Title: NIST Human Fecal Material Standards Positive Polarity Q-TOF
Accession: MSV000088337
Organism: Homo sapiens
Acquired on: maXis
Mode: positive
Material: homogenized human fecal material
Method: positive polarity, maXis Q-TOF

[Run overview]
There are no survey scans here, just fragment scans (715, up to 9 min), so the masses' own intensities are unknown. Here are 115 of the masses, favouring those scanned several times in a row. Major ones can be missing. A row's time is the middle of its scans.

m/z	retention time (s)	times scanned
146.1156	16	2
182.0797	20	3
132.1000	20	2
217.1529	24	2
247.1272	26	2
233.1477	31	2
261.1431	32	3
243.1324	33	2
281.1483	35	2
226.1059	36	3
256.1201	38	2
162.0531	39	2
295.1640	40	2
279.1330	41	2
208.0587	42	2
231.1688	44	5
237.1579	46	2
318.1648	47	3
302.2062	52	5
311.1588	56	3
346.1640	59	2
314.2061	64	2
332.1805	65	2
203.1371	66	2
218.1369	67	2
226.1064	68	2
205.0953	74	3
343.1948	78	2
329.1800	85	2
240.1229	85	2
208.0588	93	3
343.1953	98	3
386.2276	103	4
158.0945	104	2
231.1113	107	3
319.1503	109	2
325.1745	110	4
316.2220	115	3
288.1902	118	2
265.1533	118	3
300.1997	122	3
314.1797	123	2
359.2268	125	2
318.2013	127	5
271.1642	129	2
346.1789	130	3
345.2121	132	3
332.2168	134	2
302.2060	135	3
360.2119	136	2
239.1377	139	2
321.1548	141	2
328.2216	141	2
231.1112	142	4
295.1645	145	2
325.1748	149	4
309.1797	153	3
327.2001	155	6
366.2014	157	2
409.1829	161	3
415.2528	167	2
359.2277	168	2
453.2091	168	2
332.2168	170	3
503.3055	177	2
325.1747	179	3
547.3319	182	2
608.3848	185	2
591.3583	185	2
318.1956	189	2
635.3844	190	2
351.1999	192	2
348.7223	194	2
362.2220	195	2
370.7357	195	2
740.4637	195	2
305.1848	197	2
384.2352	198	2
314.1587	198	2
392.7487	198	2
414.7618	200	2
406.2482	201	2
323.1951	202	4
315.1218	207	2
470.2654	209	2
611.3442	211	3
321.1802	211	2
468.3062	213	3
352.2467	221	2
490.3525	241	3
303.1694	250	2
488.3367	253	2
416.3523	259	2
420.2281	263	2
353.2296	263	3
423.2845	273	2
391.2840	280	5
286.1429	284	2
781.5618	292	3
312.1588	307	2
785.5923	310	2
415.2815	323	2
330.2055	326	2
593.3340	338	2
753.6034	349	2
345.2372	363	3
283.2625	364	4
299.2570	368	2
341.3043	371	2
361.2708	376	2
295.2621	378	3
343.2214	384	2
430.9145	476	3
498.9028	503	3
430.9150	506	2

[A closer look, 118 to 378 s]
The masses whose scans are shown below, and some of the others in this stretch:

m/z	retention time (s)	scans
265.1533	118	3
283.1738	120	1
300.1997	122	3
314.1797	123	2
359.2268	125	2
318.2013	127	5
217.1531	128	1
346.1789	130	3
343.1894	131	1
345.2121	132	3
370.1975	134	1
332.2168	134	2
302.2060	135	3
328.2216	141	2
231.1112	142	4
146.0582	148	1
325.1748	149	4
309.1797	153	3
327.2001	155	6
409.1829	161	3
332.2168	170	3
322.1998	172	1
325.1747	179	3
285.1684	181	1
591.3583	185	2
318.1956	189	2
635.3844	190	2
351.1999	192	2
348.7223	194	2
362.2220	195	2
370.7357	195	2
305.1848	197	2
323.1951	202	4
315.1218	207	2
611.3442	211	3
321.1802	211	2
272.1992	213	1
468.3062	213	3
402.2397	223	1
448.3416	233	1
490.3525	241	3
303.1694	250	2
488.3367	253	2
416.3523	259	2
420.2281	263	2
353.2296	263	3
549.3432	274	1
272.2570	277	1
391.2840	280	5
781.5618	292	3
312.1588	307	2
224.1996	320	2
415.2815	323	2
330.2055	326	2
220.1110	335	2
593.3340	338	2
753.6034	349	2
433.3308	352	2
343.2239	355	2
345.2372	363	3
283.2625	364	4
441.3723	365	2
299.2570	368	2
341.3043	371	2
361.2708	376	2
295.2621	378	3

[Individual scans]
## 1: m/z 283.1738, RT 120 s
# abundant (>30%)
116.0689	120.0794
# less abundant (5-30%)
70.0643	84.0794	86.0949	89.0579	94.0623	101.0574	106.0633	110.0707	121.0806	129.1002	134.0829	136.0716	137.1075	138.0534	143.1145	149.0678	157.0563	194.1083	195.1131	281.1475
Ion formula probably C13H23N4O3+. The call may need more than this one scan.

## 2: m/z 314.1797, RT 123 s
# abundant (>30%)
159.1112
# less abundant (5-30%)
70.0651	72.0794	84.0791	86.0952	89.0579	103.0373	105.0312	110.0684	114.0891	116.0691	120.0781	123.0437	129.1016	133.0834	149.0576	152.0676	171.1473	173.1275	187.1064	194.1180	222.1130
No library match. Formula: undetermined. Low-mass fragments fit 129.1016 C6H13N2O+, 103.0373 C4H7O3+, 86.0952 C5H12N+, 84.0791 C5H10N+, 72.0794 C4H10N+. Often a marker: 86.0952 (leucine or isoleucine immonium), 84.0791 (lysine or pipecolate immonium); isomers are possible.

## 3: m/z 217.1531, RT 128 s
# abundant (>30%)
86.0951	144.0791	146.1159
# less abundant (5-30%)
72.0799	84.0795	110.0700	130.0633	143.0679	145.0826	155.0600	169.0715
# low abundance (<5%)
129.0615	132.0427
The ion is C10H21N2O3+. A better scan would help confirm this.

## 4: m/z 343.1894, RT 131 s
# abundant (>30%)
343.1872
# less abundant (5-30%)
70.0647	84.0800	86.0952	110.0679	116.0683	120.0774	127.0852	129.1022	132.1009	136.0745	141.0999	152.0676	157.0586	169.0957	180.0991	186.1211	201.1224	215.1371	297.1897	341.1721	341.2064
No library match. Formula: undetermined. Low-mass fragments fit 116.0683 C5H10NO2+, 86.0952 C5H12N+, 84.0800 C5H10N+, 70.0647 C4H8N+. Often a marker: 86.0952 (leucine or isoleucine immonium), 84.0800 (lysine or pipecolate immonium), 70.0647 (proline immonium); isomers are possible.

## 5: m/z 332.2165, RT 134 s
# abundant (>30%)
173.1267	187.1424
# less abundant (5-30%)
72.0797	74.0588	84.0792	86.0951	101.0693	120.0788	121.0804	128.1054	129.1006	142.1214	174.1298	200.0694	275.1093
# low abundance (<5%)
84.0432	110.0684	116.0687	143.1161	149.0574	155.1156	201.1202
Assigned product ions: 187.1424 C9H19N2O2+, 173.1267 C8H17N2O2+. Ion C15H30N3O5+, likely [M+H]+ of C15H29N3O5; structure open.
Possible structures for C15H29N3O5 [M+H]+ (probability): Thr-Val-Ile, CCC(C)C(NC(=O)C(NC(=O)C(N)C(C)O)C(C)C)C(=O)O, p=19%; Thr-Val-Leu, CC(C)CC(NC(=O)C(NC(=O)C(N)C(C)O)C(C)C)C(=O)O, p=17%; something else, p=64%

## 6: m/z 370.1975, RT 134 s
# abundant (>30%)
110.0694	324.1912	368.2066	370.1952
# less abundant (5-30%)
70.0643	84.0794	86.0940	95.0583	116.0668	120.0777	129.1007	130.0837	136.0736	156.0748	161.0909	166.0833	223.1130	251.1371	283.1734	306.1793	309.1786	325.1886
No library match. Formula: undetermined. Precursor loses CH2O2 to 324.1912. Low-mass fragments fit 84.0794 C5H10N+, 70.0643 C4H8N+.

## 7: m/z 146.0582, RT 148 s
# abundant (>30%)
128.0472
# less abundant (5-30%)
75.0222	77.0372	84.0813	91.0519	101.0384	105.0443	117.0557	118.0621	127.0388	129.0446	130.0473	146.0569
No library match. Formula: undetermined. Precursor loses H2O to 128.0472. Low-mass fragments fit 101.0384 C8H5+.

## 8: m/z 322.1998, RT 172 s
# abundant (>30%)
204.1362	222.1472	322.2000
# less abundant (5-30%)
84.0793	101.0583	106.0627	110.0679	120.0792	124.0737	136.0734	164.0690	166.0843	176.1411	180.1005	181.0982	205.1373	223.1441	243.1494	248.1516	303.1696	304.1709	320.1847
Assigned product ions: 222.1472 C13H20NO2+, 204.1362 C13H18NO+. Ion formula probably C18H28NO4+.
Possible structures for C18H27NO4 [M+H]+ (probability): CCCCCCC1=CC(=NOC(=O)CCCOC)C(C)=CC1=O, p=11%; something else, p=89%

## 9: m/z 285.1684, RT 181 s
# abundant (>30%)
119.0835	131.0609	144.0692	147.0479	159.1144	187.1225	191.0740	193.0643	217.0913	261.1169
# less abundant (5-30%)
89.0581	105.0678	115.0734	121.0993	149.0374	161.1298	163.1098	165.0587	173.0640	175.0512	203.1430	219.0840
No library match. Formula: undetermined. Low-mass fragments fit 89.0581 C4H9O2+. Often a marker: 89.0581 (polyethylene glycol unit); isomers are possible.

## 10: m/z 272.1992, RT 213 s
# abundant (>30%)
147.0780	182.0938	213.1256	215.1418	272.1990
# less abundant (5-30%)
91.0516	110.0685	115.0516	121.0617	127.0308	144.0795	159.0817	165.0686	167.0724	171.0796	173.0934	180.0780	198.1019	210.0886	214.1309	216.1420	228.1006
Fragment formulas: 215.1418 C15H19O+, 213.1256 C15H17O+, 173.0934 C12H13O+, 171.0796 C12H11O+, 147.0780 C10H11O+, 144.0795 C10H10N+. [M+H]+ of C18H25NO; best candidate, uncertain: Dextromethorphan, COc1ccc2c(c1)C13CCCCC1C(C2)N(C)CC3. Likely class: Morphinans.
Possible structures for C18H25NO [M+H]+ (probability): Dextromethorphan, COc1ccc2c(c1)C13CCCCC1C(C2)N(C)CC3, p=64%; CN1CCC23CCCCC2(C)C1Cc1ccc(O)cc13, p=4%; Cc1cc2c(cc1O)C13CCCCC1C(C2)N(C)CC3, p=4%; Cc1cc(O)cc2c1CC1C3CCCCC23CCN1C, p=4%; something else, p=24%

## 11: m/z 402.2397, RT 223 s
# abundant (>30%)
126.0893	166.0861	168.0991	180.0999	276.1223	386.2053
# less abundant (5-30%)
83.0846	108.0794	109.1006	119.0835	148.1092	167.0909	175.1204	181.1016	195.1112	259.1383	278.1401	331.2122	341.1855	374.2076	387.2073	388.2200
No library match. Formula candidates: C19H36N3O4S+, score 0.38. Low-mass fragments fit 109.1006 C8H13+, 108.0794 C7H10N+, 83.0846 C6H11+.

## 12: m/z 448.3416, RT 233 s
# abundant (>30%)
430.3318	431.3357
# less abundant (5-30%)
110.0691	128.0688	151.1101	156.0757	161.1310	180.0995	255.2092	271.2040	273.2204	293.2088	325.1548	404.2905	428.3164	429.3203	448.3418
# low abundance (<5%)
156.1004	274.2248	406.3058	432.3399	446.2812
Assigned product ions: 273.2204 C19H29O+, 161.1310 C12H17+, 128.0688 C6H10NO2+. The ion is C27H46NO4+.

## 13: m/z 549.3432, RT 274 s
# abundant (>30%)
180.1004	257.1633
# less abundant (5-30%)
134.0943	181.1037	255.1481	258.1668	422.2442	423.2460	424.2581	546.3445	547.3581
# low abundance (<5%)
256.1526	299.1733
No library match. Formula candidates: C32H45N4O4+, score 0.09.

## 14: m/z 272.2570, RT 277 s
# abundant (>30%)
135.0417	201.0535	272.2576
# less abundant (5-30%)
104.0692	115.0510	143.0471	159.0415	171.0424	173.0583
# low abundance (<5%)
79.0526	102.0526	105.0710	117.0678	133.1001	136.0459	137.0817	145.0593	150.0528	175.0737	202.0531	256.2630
Ion formula probably C16H34NO2+. The call may need more than this one scan. Much of the strong signal is not assigned to this ion.

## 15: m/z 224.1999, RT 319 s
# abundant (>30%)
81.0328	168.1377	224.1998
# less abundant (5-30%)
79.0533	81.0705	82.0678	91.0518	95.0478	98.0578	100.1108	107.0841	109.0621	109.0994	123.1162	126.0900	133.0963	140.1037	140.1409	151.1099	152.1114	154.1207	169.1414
Assigned ions: 168.1377 C10H18NO+, 98.0578 C5H8NO+, 81.0328 C5H5O+. Probably FA 10:2 amide of isobutylamine, C14H25NO, as [M+H]+.

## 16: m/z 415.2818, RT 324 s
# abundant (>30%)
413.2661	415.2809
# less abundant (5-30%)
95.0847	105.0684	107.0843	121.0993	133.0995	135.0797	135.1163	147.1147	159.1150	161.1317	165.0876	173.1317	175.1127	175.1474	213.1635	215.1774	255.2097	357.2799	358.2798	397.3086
Assigned ions: 147.1147 C11H15+, 135.1163 C10H15+, 133.0995 C10H13+, 107.0843 C8H11+. Ion formula probably C24H40NaO4+. Likely class: Steroids and steroid derivatives.

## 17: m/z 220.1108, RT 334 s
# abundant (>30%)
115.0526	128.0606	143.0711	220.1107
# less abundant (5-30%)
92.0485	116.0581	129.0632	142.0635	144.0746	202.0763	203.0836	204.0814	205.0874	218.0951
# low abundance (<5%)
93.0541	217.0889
Assigned ions: 142.0635 C10H8N+, 115.0526 C9H7+, 92.0485 C6H6N+. Likely N-phenyl-2H-naphthalen-1-imine, C1=Cc2ccccc2C(=Nc2ccccc2)C1 (C16H13N, [M+H]+). Likely class: Naphthalenes.
Possible structures for C16H13N [M+H]+ (probability): N-phenyl-2H-naphthalen-1-imine, C1=Cc2ccccc2C(=Nc2ccccc2)C1, p=72%; N-phenyl-1H-naphthalen-2-imine, C1=Cc2ccccc2CC1=Nc1ccccc1, p=6%; something else, p=22%

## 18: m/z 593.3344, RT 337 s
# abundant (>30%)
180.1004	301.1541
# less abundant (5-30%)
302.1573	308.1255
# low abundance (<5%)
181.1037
[M+H]+ of C33H44N4O6; best candidate, uncertain: Urobilinogen, CCC1=C(C)C(Cc2[nH]c(Cc3[nH]c(CC4NC(=O)C(C)=C4CC)c(C)c3CCC(=O)O)c(CCC(=O)O)c2C)NC1=O. Likely class: Tetrapyrroles and derivatives. A better scan would help confirm this.
Possible structures for C33H44N4O6 [M+H]+ (probability): Urobilinogen, CCC1=C(C)C(Cc2[nH]c(Cc3[nH]c(CC4NC(=O)C(C)=C4CC)c(C)c3CCC(=O)O)c(CCC(=O)O)c2C)NC1=O, p=52%; something else, p=48%

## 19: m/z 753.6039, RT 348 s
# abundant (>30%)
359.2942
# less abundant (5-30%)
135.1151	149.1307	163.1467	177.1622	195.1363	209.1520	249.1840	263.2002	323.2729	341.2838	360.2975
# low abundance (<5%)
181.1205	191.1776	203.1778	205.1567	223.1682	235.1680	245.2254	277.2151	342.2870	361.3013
The ion is C48H81O6+.

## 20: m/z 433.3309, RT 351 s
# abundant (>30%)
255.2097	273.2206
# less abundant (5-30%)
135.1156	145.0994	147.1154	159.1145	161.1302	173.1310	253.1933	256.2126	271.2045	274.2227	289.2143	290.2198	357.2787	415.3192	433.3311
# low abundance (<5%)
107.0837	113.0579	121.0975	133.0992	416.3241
Fragment formulas: 255.2097 C19H27+, 161.1302 C12H17+. Ion C27H45O4+, likely [M+H]+ of C27H44O4; structure open.

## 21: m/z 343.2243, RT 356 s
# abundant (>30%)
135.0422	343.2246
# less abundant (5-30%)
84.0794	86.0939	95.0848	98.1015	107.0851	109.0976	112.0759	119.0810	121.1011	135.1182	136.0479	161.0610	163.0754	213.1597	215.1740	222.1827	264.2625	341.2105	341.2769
Ion formula probably C20H32NaO3+. This ion alone may not settle the call.

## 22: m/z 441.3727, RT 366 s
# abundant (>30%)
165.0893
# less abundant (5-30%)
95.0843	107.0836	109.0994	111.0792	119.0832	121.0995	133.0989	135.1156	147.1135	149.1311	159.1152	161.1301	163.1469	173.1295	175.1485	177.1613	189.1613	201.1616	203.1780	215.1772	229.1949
Assigned ions: 165.0893 C10H13O2+, 121.0995 C9H13+. Likely Soyaspongenol C, CC1(C)C=CC2(C)CCC3(C)C(=CCC4C5(C)CCC(O)C(C)(CO)C5CCC43C)C2C1 (C30H48O2, [M+H]+). Likely class: Prenol lipids.
Possible structures for C30H48O2 [M+H]+ (probability): Soyaspongenol C, CC1(C)C=CC2(C)CCC3(C)C(=CCC4C5(C)CCC(O)C(C)(CO)C5CCC43C)C2C1, p=74%; allobetulone, CC1(C)CCC23CCC4(C)C(CCC5C6(C)CCC(=O)C(C)(C)C6CCC54C)C2C1OC3, p=5%; betulone, C=C(C)C1CCC2(CO)CCC3(C)C(CCC4C5(C)CCC(=O)C(C)(C)C5CCC43C)C12, p=4%; something else, p=17%

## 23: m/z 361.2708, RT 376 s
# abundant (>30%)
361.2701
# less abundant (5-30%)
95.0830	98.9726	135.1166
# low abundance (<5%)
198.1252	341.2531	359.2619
The ion is C21H38NaO3+. This ion alone may not settle the call.

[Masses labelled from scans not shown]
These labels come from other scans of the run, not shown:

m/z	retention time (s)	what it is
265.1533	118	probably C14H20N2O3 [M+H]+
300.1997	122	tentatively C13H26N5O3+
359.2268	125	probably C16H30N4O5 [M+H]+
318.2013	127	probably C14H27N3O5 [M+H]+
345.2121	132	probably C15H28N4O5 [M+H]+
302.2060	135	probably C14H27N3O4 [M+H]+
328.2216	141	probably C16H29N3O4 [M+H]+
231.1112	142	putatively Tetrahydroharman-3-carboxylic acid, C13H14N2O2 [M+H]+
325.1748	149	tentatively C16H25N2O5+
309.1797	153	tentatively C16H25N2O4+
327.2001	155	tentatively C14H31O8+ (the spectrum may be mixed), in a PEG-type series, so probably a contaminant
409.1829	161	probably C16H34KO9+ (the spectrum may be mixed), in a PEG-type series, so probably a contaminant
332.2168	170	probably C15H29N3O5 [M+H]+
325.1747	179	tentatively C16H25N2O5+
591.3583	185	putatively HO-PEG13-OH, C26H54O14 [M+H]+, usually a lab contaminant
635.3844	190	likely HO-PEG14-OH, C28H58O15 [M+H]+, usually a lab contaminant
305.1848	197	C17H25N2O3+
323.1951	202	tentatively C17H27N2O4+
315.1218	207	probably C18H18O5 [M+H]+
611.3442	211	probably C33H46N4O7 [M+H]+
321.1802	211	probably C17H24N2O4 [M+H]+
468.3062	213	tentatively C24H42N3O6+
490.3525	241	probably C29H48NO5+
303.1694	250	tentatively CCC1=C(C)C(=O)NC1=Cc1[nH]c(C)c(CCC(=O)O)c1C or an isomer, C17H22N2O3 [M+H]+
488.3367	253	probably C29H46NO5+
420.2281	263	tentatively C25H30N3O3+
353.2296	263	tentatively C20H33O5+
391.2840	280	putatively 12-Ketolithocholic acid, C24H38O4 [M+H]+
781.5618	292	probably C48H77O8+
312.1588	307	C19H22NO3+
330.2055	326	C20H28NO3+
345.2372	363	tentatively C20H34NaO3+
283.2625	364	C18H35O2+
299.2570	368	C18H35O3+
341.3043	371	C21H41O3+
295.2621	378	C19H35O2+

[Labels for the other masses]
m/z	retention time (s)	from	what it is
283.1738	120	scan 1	tentatively C13H23N4O3+
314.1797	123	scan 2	unassigned
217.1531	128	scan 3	probably C10H21N2O3+
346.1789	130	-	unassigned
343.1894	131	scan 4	unassigned
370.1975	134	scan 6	unassigned
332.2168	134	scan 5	probably C15H29N3O5 [M+H]+
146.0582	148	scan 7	unassigned
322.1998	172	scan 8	tentatively C18H28NO4+
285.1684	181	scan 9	unassigned
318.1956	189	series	probably an ethoxylated polymer, in a series with steps of C2H4O
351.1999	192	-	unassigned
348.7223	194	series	probably an ethoxylated polymer, in a series with steps of C2H4O
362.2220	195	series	probably an ethoxylated polymer, in a series with steps of C2H4O
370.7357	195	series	probably an ethoxylated polymer, in a series with steps of C2H4O
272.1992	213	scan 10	tentatively Dextromethorphan, C18H25NO [M+H]+
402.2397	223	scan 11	unassigned
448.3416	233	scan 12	probably C27H46NO4+
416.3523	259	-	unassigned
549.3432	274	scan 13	unassigned
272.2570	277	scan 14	tentatively C16H34NO2+ (the spectrum may be mixed)
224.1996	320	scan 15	likely FA 10:2 amide of isobutylamine, C14H25NO [M+H]+
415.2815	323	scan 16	tentatively C24H40NaO4+
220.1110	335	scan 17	likely N-phenyl-2H-naphthalen-1-imine, C16H13N [M+H]+
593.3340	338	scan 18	tentatively Urobilinogen, C33H44N4O6 [M+H]+
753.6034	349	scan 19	probably C48H81O6+
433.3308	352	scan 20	probably C27H44O4 [M+H]+
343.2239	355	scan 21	tentatively C20H32NaO3+
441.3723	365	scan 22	likely Soyaspongenol C, C30H48O2 [M+H]+
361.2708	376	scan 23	probably C21H38NaO3+